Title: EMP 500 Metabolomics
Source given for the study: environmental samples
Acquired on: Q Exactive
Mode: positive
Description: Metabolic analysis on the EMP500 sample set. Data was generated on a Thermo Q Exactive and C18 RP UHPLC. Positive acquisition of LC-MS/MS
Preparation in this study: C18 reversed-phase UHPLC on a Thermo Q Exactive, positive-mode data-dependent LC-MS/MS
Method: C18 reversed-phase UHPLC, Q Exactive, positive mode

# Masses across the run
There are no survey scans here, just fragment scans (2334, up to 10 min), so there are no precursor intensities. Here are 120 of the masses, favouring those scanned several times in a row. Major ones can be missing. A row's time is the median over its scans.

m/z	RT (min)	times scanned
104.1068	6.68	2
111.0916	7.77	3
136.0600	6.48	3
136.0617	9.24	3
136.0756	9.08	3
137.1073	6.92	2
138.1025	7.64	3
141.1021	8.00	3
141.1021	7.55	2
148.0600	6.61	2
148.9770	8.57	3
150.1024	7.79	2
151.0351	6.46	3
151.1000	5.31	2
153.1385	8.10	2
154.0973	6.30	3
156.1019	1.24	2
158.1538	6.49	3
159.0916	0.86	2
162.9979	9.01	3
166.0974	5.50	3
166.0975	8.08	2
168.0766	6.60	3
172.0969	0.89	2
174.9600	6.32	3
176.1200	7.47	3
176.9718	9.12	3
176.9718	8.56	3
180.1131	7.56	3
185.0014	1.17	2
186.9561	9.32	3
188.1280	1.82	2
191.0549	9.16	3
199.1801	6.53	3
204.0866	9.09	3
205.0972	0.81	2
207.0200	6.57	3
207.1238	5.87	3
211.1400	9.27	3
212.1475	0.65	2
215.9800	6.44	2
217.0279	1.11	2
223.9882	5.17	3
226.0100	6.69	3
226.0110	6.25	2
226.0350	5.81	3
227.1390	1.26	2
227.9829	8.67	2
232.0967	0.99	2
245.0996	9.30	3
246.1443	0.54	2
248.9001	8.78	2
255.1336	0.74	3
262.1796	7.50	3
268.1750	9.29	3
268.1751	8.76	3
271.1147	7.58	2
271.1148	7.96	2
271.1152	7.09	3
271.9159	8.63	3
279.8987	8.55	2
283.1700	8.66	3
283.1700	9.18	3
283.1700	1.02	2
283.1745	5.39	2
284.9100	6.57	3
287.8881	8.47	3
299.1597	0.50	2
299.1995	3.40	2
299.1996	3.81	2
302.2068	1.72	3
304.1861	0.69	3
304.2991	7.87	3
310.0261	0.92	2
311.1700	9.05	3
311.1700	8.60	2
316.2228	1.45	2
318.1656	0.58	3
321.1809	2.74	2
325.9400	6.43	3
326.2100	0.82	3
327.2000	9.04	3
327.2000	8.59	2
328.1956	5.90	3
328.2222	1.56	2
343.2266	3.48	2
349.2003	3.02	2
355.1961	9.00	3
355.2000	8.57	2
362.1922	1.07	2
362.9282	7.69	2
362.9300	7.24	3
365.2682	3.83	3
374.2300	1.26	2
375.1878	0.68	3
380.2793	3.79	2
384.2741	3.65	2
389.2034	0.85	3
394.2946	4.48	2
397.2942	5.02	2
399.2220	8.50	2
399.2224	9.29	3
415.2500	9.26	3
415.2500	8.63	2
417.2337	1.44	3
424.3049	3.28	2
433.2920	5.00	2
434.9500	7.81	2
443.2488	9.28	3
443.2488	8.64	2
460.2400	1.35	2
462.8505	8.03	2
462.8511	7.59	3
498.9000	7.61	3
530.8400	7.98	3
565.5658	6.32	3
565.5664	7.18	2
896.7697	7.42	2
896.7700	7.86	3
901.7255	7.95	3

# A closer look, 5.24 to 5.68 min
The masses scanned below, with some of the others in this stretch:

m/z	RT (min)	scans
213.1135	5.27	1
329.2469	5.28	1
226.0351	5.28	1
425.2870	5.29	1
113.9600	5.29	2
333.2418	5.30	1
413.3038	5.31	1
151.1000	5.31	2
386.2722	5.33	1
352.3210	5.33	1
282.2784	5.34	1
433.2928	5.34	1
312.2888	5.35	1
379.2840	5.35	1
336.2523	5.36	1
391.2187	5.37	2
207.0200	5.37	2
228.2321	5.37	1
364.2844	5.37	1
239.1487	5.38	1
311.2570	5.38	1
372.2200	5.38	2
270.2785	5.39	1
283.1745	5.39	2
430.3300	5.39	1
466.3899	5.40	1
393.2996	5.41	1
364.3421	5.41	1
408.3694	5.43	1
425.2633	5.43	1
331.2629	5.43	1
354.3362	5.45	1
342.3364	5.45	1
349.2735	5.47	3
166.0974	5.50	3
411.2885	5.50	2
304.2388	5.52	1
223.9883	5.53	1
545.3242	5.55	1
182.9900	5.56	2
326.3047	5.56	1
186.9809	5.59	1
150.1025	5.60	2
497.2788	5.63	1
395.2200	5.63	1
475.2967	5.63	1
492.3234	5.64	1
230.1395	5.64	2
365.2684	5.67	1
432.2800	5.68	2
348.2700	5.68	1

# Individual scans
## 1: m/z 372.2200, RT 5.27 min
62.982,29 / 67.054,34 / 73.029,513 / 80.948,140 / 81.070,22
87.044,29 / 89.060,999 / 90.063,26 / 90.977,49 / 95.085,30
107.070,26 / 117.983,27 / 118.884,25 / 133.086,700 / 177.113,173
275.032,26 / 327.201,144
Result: Ion C15H34NO9+, likely [M+NH4]+ of C15H30O9; structure open. Likely class: Carboxylic acids and derivatives.
Chance of each structure for C15H30O9 [M+NH4]+:
- O=COCCOCCOCCOCCOCCOCCOCCO (in silico), p=22%
- O=C(O)CCOCCOCCOCCOCCOCCOCCO, p=5%
- none of these, p=73%
Annotated peaks:
- m/z 327.201 C14H31O8+ (loss of CH3NO)
- m/z 177.113 C8H17O4+
- m/z 133.086 C6H13O3+
- m/z 89.060 C4H9O2+
- m/z 73.029 C3H5O2+

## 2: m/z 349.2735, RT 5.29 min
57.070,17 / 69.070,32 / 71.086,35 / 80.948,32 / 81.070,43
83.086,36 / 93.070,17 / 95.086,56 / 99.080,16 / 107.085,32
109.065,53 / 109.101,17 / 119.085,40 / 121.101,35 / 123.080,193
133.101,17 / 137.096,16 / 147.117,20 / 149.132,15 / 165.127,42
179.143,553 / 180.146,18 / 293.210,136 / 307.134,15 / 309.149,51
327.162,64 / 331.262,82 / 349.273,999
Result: The ion is C22H37O3+.
Annotated peaks:
- m/z 349.273 C22H37O3+ precursor
- m/z 331.262 C22H35O2+ (loss of H2O)
- m/z 293.210 C18H29O3+ (loss of C4H8)
- m/z 179.143 C12H19O+
- m/z 165.127 C11H17O+
- m/z 123.080 C8H11O+
- m/z 121.101 C9H13+
- m/z 119.085 C9H11+
- m/z 109.065 C7H9O+
- m/z 107.085 C8H11+
- m/z 95.086 C7H11+
- m/z 83.086 C6H11+
- m/z 81.070 C6H9+
- m/z 71.086 C5H11+
- m/z 69.070 C5H9+

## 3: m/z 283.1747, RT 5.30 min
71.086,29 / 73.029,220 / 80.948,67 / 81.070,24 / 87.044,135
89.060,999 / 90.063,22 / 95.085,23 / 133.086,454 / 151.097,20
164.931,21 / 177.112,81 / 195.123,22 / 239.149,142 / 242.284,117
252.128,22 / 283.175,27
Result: Tentative: Hexaethylene glycol (C12H26O7, [M+H]+), OCCOCCOCCOCCOCCOCCO, or a close isomer. (Organooxygen compounds).
Annotated peaks:
- m/z 283.175 C12H27O7+ precursor
- m/z 239.149 C10H23O6+ (loss of C2H4O)
- m/z 195.123 C8H19O5+ (loss of C4H8O2)
- m/z 177.112 C8H17O4+
- m/z 151.097 C6H15O4+
- m/z 133.086 C6H13O3+
- m/z 89.060 C4H9O2+
- m/z 87.044 C4H7O2+

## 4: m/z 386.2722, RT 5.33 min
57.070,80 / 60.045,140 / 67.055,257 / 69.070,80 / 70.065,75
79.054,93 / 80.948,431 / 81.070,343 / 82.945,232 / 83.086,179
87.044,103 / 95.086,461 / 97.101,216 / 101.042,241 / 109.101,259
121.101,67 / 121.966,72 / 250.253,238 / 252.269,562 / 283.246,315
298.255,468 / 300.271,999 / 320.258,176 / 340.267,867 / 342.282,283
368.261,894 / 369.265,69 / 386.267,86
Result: Ion C21H40NO3S+, likely [M+H]+ of C21H39NO3S; structure open.
Annotated peaks:
- m/z 368.261 C21H38NO2S+ (loss of H2O)
- m/z 342.282 C20H40NOS+ (loss of CO2)
- m/z 340.267 C20H38NOS+ (loss of CH2O2)
- m/z 320.258 C20H34NO2+
- m/z 300.271 C18H38NS+ (loss of C3H2O3)
- m/z 298.255 C18H36NS+ (loss of C3H4O3)
- m/z 283.246 C18H35S+
- m/z 252.269 C17H34N+
- m/z 250.253 C17H32N+
- m/z 121.101 C9H13+
- m/z 109.101 C8H13+
- m/z 101.042 C5H9S+
- m/z 97.101 C7H13+
- m/z 95.086 C7H11+
- m/z 87.044 C4H7O2+
- m/z 83.086 C6H11+
- m/z 81.070 C6H9+
- m/z 79.054 C6H7+
- m/z 70.065 C4H8N+
- m/z 69.070 C5H9+
- m/z 67.055 C5H7+
- m/z 60.045 C2H6NO+
- m/z 57.070 C4H9+

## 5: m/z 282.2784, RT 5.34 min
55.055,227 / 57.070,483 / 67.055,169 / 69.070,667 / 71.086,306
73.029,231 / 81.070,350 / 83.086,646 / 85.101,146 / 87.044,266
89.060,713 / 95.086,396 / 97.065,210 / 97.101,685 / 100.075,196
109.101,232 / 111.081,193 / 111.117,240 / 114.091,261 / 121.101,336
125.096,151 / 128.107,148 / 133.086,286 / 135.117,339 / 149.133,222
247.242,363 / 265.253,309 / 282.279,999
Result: The ion is C18H36NO+. Likely class: Fatty Acyls.
Annotated peaks:
- m/z 282.279 C18H36NO+ precursor
- m/z 265.253 C18H33O+ (loss of NH3)
- m/z 247.242 C18H31+ (loss of H2O + NH3)
- m/z 149.133 C11H17+
- m/z 135.117 C10H15+
- m/z 128.107 C7H14NO+
- m/z 125.096 C8H13O+
- m/z 121.101 C9H13+
- m/z 114.091 C6H12NO+
- m/z 111.117 C8H15+
- m/z 111.081 C7H11O+
- m/z 109.101 C8H13+
- m/z 100.075 C5H10NO+
- m/z 97.101 C7H13+
- m/z 97.065 C6H9O+
- m/z 95.086 C7H11+
- m/z 85.101 C6H13+
- m/z 83.086 C6H11+
- m/z 81.070 C6H9+
- m/z 71.086 C5H11+
- m/z 69.070 C5H9+
- m/z 67.055 C5H7+
- m/z 57.070 C4H9+
- m/z 55.055 C4H7+

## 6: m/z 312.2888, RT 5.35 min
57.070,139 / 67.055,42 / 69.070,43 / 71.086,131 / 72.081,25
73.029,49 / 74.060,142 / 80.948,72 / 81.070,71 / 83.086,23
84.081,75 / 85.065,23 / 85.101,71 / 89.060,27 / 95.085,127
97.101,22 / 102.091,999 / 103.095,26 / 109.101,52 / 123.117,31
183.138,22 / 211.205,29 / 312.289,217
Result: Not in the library, but it fragments like Val-C14:0 (CCCCCCCCCCCCCC(=O)NC(C(=O)O)C(C)C) offset by -15.9949 = -O. Likely C19H37NO2, observed as [M+H]+. The link is tentative.
Annotated peaks:
- m/z 312.289 C19H38NO2+ precursor
- m/z 123.117 C9H15+
- m/z 109.101 C8H13+
- m/z 102.091 C5H12NO+
- m/z 95.085 C7H11+
- m/z 85.101 C6H13+
- m/z 83.086 C6H11+
- m/z 81.070 C6H9+

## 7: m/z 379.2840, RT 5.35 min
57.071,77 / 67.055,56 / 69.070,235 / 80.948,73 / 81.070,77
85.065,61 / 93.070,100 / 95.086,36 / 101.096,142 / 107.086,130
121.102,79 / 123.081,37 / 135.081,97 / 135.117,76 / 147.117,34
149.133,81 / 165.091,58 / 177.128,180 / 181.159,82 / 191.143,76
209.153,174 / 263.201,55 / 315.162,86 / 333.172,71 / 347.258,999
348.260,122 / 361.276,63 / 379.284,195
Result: The ion is C23H39O4+.
Annotated peaks:
- m/z 379.284 C23H39O4+ precursor
- m/z 347.258 C22H35O3+ (loss of CH4O)
- m/z 263.201 C17H27O2+
- m/z 209.153 C13H21O2+
- m/z 191.143 C13H19O+
- m/z 181.159 C12H21O+
- m/z 177.128 C12H17O+
- m/z 165.091 C10H13O2+
- m/z 149.133 C11H17+
- m/z 135.117 C10H15+
- m/z 135.081 C9H11O+
- m/z 121.102 C9H13+
- m/z 107.086 C8H11+
- m/z 101.096 C6H13O+
- m/z 93.070 C7H9+
- m/z 85.065 C5H9O+
- m/z 81.070 C6H9+
- m/z 69.070 C5H9+
- m/z 67.055 C5H7+
- m/z 57.071 C4H9+

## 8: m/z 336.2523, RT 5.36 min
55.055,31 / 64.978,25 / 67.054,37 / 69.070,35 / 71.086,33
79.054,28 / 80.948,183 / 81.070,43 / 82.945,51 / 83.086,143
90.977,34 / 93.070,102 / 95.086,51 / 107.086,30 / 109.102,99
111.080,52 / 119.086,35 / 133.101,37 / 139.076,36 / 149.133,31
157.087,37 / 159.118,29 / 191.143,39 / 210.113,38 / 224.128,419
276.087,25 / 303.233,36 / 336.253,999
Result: Ion formula probably C20H34NO3+.
Chance of each structure for C20H30O3 [M+NH4]+:
- C=C1CCC2C(C)(CO)CCCC2(C)C1CCC1=CCOC1=O, p=19%
- Galanal A, CC1(C)CCCC2(C)C1CCC1(C=O)C(O)CC(C=O)=CCC21, p=3%
- none of these, p=78%
Annotated peaks:
- m/z 336.253 C20H34NO3+ precursor
- m/z 224.128 C12H18NO3+
- m/z 210.113 C11H16NO3+
- m/z 191.143 C13H19O+
- m/z 157.087 C8H13O3+
- m/z 149.133 C11H17+
- m/z 139.076 C8H11O2+
- m/z 133.101 C10H13+
- m/z 119.086 C9H11+
- m/z 111.080 C7H11O+
- m/z 109.102 C8H13+
- m/z 107.086 C8H11+
- m/z 95.086 C7H11+
- m/z 93.070 C7H9+
- m/z 83.086 C6H11+
- m/z 81.070 C6H9+
- m/z 79.054 C6H7+
- m/z 71.086 C5H11+
- m/z 69.070 C5H9+
- m/z 67.054 C5H7+
- m/z 55.055 C4H7+

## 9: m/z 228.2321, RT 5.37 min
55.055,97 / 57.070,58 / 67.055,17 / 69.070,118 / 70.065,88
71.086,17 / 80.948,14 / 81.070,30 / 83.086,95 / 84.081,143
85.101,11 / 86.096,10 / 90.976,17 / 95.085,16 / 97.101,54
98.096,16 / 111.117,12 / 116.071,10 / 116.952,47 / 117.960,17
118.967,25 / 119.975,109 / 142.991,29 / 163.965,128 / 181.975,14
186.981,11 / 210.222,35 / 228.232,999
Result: Ion C14H30NO+, likely [M+H]+ of C14H29NO; structure open.
Annotated peaks:
- m/z 228.232 C14H30NO+ precursor
- m/z 210.222 C14H28N+ (loss of H2O)
- m/z 111.117 C8H15+
- m/z 98.096 C6H12N+
- m/z 97.101 C7H13+
- m/z 95.085 C7H11+
- m/z 86.096 C5H12N+
- m/z 85.101 C6H13+
- m/z 84.081 C5H10N+
- m/z 83.086 C6H11+
- m/z 81.070 C6H9+
- m/z 71.086 C5H11+
- m/z 70.065 C4H8N+
- m/z 69.070 C5H9+
- m/z 67.055 C5H7+
- m/z 57.070 C4H9+
- m/z 55.055 C4H7+

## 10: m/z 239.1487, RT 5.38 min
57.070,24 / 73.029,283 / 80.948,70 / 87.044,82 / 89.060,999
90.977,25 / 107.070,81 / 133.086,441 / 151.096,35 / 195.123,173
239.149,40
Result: The ion is C10H23O6+. Likely class: Organooxygen compounds.
Annotated peaks:
- m/z 239.149 C10H23O6+ precursor
- m/z 195.123 C8H19O5+ (loss of C2H4O)
- m/z 133.086 C6H13O3+
- m/z 107.070 C4H11O3+
- m/z 89.060 C4H9O2+
- m/z 87.044 C4H7O2+
- m/z 73.029 C3H5O2+

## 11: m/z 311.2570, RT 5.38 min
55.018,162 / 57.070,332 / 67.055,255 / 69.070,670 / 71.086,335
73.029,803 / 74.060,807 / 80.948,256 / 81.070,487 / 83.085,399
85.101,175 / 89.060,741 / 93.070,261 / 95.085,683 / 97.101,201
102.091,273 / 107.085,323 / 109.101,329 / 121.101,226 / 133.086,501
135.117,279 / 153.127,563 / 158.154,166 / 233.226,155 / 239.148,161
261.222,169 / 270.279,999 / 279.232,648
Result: Ion C19H35O3+, likely [M+H]+ of C19H34O3; structure open.
Annotated peaks:
- m/z 279.232 C18H31O2+ (loss of CH4O)
- m/z 261.222 C18H29O+
- m/z 233.226 C17H29+ (loss of C2H6O3)
- m/z 153.127 C10H17O+
- m/z 135.117 C10H15+
- m/z 121.101 C9H13+
- m/z 109.101 C8H13+
- m/z 107.085 C8H11+
- m/z 97.101 C7H13+
- m/z 95.085 C7H11+
- m/z 93.070 C7H9+
- m/z 85.101 C6H13+
- m/z 83.085 C6H11+
- m/z 81.070 C6H9+
- m/z 73.029 C3H5O2+
- m/z 71.086 C5H11+
- m/z 69.070 C5H9+
- m/z 67.055 C5H7+
- m/z 57.070 C4H9+
- m/z 55.018 C3H3O+

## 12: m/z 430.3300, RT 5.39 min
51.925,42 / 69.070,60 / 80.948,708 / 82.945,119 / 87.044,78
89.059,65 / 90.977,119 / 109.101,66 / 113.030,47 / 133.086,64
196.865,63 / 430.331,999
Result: Ion formula probably C27H44NO3+. A better scan would help confirm this.

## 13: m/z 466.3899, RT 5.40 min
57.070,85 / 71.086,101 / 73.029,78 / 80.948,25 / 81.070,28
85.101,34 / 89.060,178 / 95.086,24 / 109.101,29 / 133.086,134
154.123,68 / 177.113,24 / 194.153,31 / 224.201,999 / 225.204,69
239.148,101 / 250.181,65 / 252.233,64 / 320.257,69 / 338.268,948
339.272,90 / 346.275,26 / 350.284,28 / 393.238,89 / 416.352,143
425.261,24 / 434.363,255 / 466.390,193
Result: Ion formula probably C28H52NO4+.
Annotated peaks:
- m/z 466.390 C28H52NO4+ precursor
- m/z 434.363 C27H48NO3+ (loss of CH4O)
- m/z 416.352 C27H46NO2+
- m/z 338.268 C20H36NO3+
- m/z 320.257 C20H34NO2+
- m/z 252.233 C16H30NO+
- m/z 250.181 C15H24NO2+
- m/z 224.201 C14H26NO+
- m/z 154.123 C9H16NO+
- m/z 73.029 C3H5O2+
- m/z 71.086 C5H11+
- m/z 57.070 C4H9+

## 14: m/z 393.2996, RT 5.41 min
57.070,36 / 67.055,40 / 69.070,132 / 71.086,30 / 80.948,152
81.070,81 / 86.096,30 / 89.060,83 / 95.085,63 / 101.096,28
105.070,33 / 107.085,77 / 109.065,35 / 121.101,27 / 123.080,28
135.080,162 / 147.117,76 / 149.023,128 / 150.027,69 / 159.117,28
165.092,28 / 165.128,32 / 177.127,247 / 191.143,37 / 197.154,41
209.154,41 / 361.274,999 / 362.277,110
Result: The ion is C24H41O4+.
Annotated peaks:
- m/z 361.274 C23H37O3+ (loss of CH4O)
- m/z 209.154 C13H21O2+
- m/z 197.154 C12H21O2+
- m/z 177.127 C12H17O+
- m/z 149.023 C8H5O3+
- m/z 147.117 C11H15+
- m/z 135.080 C9H11O+
- m/z 107.085 C8H11+
- m/z 95.085 C7H11+
- m/z 81.070 C6H9+
- m/z 69.070 C5H9+
- m/z 67.055 C5H7+

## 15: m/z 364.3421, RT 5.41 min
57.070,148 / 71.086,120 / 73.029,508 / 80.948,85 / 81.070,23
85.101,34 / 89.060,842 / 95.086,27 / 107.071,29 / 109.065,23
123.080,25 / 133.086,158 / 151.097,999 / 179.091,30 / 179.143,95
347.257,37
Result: [M+NH4]+ of C20H42O4; probably 2-[2-(2-tetradecoxyethoxy)ethoxy]ethanol, CCCCCCCCCCCCCCOCCOCCOCCO or a near isomer. Likely class: Organooxygen compounds.
Annotated peaks:
- m/z 179.143 C12H19O+
- m/z 151.097 C6H15O4+
- m/z 73.029 C3H5O2+
- m/z 71.086 C5H11+
- m/z 57.070 C4H9+

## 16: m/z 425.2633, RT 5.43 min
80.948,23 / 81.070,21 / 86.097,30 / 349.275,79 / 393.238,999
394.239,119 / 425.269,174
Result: Formula candidates: C22H37N2O6+, score 0.33. Losses from the precursor: CH4O to 393.238.

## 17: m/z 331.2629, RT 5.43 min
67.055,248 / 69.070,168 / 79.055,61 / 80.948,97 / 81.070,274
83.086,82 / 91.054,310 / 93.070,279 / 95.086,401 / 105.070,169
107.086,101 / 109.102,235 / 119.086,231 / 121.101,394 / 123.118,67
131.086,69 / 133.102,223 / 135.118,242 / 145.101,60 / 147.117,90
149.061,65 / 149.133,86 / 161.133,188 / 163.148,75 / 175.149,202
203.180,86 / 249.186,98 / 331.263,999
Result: The ion is C22H35O2+.
Annotated peaks:
- m/z 331.263 C22H35O2+ precursor
- m/z 249.186 C16H25O2+ (loss of C6H10)
- m/z 203.180 C15H23+
- m/z 175.149 C13H19+
- m/z 163.148 C12H19+
- m/z 161.133 C12H17+
- m/z 149.133 C11H17+
- m/z 149.061 C9H9O2+
- m/z 147.117 C11H15+
- m/z 145.101 C11H13+
- m/z 135.118 C10H15+
- m/z 133.102 C10H13+
- m/z 131.086 C10H11+
- m/z 121.101 C9H13+
- m/z 119.086 C9H11+
- m/z 109.102 C8H13+
- m/z 107.086 C8H11+
- m/z 105.070 C8H9+
- m/z 95.086 C7H11+
- m/z 93.070 C7H9+
- m/z 91.054 C7H7+
- m/z 83.086 C6H11+
- m/z 81.070 C6H9+
- m/z 79.055 C6H7+
- m/z 69.070 C5H9+
- m/z 67.055 C5H7+

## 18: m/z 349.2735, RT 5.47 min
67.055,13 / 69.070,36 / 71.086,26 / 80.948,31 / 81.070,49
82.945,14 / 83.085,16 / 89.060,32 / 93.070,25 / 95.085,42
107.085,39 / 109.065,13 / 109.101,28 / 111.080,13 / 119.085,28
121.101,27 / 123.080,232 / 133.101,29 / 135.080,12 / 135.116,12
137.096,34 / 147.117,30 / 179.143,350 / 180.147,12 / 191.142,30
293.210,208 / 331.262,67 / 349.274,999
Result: The ion is C22H37O3+.
Annotated peaks:
- m/z 349.274 C22H37O3+ precursor
- m/z 331.262 C22H35O2+ (loss of H2O)
- m/z 293.210 C18H29O3+ (loss of C4H8)
- m/z 191.142 C13H19O+
- m/z 179.143 C12H19O+
- m/z 147.117 C11H15+
- m/z 137.096 C9H13O+
- m/z 133.101 C10H13+
- m/z 123.080 C8H11O+
- m/z 121.101 C9H13+
- m/z 119.085 C9H11+
- m/z 109.101 C8H13+
- m/z 107.085 C8H11+
- m/z 95.085 C7H11+
- m/z 93.070 C7H9+
- m/z 83.085 C6H11+
- m/z 81.070 C6H9+
- m/z 71.086 C5H11+
- m/z 69.070 C5H9+

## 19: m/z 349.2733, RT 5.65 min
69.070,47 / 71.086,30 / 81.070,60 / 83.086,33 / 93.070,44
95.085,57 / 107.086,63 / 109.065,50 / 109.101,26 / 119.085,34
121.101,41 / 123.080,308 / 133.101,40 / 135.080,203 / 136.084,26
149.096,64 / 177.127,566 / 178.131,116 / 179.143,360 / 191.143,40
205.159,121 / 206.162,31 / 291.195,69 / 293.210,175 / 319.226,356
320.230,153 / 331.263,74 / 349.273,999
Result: The ion is C22H37O3+.
Annotated peaks:
- m/z 349.273 C22H37O3+ precursor
- m/z 331.263 C22H35O2+ (loss of H2O)
- m/z 319.226 C20H31O3+ (loss of C2H6)
- m/z 293.210 C18H29O3+ (loss of C4H8)
- m/z 291.195 C18H27O3+ (loss of C4H10)
- m/z 205.159 C14H21O+
- m/z 191.143 C13H19O+
- m/z 179.143 C12H19O+
- m/z 177.127 C12H17O+
- m/z 149.096 C10H13O+
- m/z 135.080 C9H11O+
- m/z 133.101 C10H13+
- m/z 123.080 C8H11O+
- m/z 121.101 C9H13+
- m/z 119.085 C9H11+
- m/z 109.101 C8H13+
- m/z 109.065 C7H9O+
- m/z 107.086 C8H11+
- m/z 95.085 C7H11+
- m/z 93.070 C7H9+
- m/z 83.086 C6H11+
- m/z 81.070 C6H9+
- m/z 71.086 C5H11+
- m/z 69.070 C5H9+

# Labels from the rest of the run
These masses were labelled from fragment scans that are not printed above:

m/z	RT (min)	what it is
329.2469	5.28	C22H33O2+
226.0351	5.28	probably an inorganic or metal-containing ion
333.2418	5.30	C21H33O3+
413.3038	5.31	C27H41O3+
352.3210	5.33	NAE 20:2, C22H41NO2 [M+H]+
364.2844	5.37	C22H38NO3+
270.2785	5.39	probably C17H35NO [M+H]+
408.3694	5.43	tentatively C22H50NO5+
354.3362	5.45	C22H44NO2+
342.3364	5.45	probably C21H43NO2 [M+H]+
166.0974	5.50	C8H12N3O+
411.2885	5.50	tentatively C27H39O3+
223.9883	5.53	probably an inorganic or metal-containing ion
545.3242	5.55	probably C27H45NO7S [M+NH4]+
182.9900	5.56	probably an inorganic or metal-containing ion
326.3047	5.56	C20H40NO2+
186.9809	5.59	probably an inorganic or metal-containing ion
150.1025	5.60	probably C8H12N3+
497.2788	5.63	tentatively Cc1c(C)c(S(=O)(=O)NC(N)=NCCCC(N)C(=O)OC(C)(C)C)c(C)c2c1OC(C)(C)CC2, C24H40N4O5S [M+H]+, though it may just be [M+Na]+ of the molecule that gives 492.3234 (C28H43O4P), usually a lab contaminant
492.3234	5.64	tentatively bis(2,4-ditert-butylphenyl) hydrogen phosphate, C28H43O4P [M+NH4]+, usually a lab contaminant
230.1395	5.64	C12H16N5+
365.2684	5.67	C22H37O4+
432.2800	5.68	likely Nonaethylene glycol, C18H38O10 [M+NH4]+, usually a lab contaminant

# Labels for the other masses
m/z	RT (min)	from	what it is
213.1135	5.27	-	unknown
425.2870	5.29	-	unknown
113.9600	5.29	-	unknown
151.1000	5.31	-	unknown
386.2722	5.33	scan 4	probably C21H39NO3S [M+H]+
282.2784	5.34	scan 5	C18H36NO+
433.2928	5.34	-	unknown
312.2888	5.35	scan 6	probably C19H37NO2 [M+H]+
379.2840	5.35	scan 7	C23H39O4+
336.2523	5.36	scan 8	tentatively C20H34NO3+
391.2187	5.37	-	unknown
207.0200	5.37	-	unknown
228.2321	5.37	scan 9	probably C14H29NO [M+H]+
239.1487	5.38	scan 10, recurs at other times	C10H23O6+ (perhaps background, or a peak's tail)
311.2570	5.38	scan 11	probably C19H34O3 [M+H]+
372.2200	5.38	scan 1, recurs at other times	probably C15H30O9 [M+NH4]+ (perhaps background, or a peak's tail)
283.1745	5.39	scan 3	tentatively Hexaethylene glycol or an isomer, C12H26O7 [M+H]+, usually a lab contaminant
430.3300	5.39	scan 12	tentatively C27H44NO3+
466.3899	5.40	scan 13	tentatively C28H52NO4+
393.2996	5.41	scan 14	C24H41O4+
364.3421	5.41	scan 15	likely 2-[2-(2-tetradecoxyethoxy)ethoxy]ethanol or an isomer, C20H42O4 [M+NH4]+, usually a lab contaminant
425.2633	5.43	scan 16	unknown
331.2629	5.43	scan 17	C22H35O2+
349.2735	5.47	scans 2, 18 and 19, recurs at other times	C22H37O3+ (perhaps background, or a peak's tail)
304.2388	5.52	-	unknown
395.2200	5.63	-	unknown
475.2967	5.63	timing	probably [M+H]+ of the molecule that gives 492.3234 (C28H43O4P), usually a lab contaminant
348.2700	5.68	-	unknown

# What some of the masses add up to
- At 5.64 min, 2 masses probably come from one molecule, tentatively bis(2,4-ditert-butylphenyl) hydrogen phosphate (C28H43O4P), usually a lab contaminant: 492.3234 [M+NH4]+ and 475.2967 [M+H]+.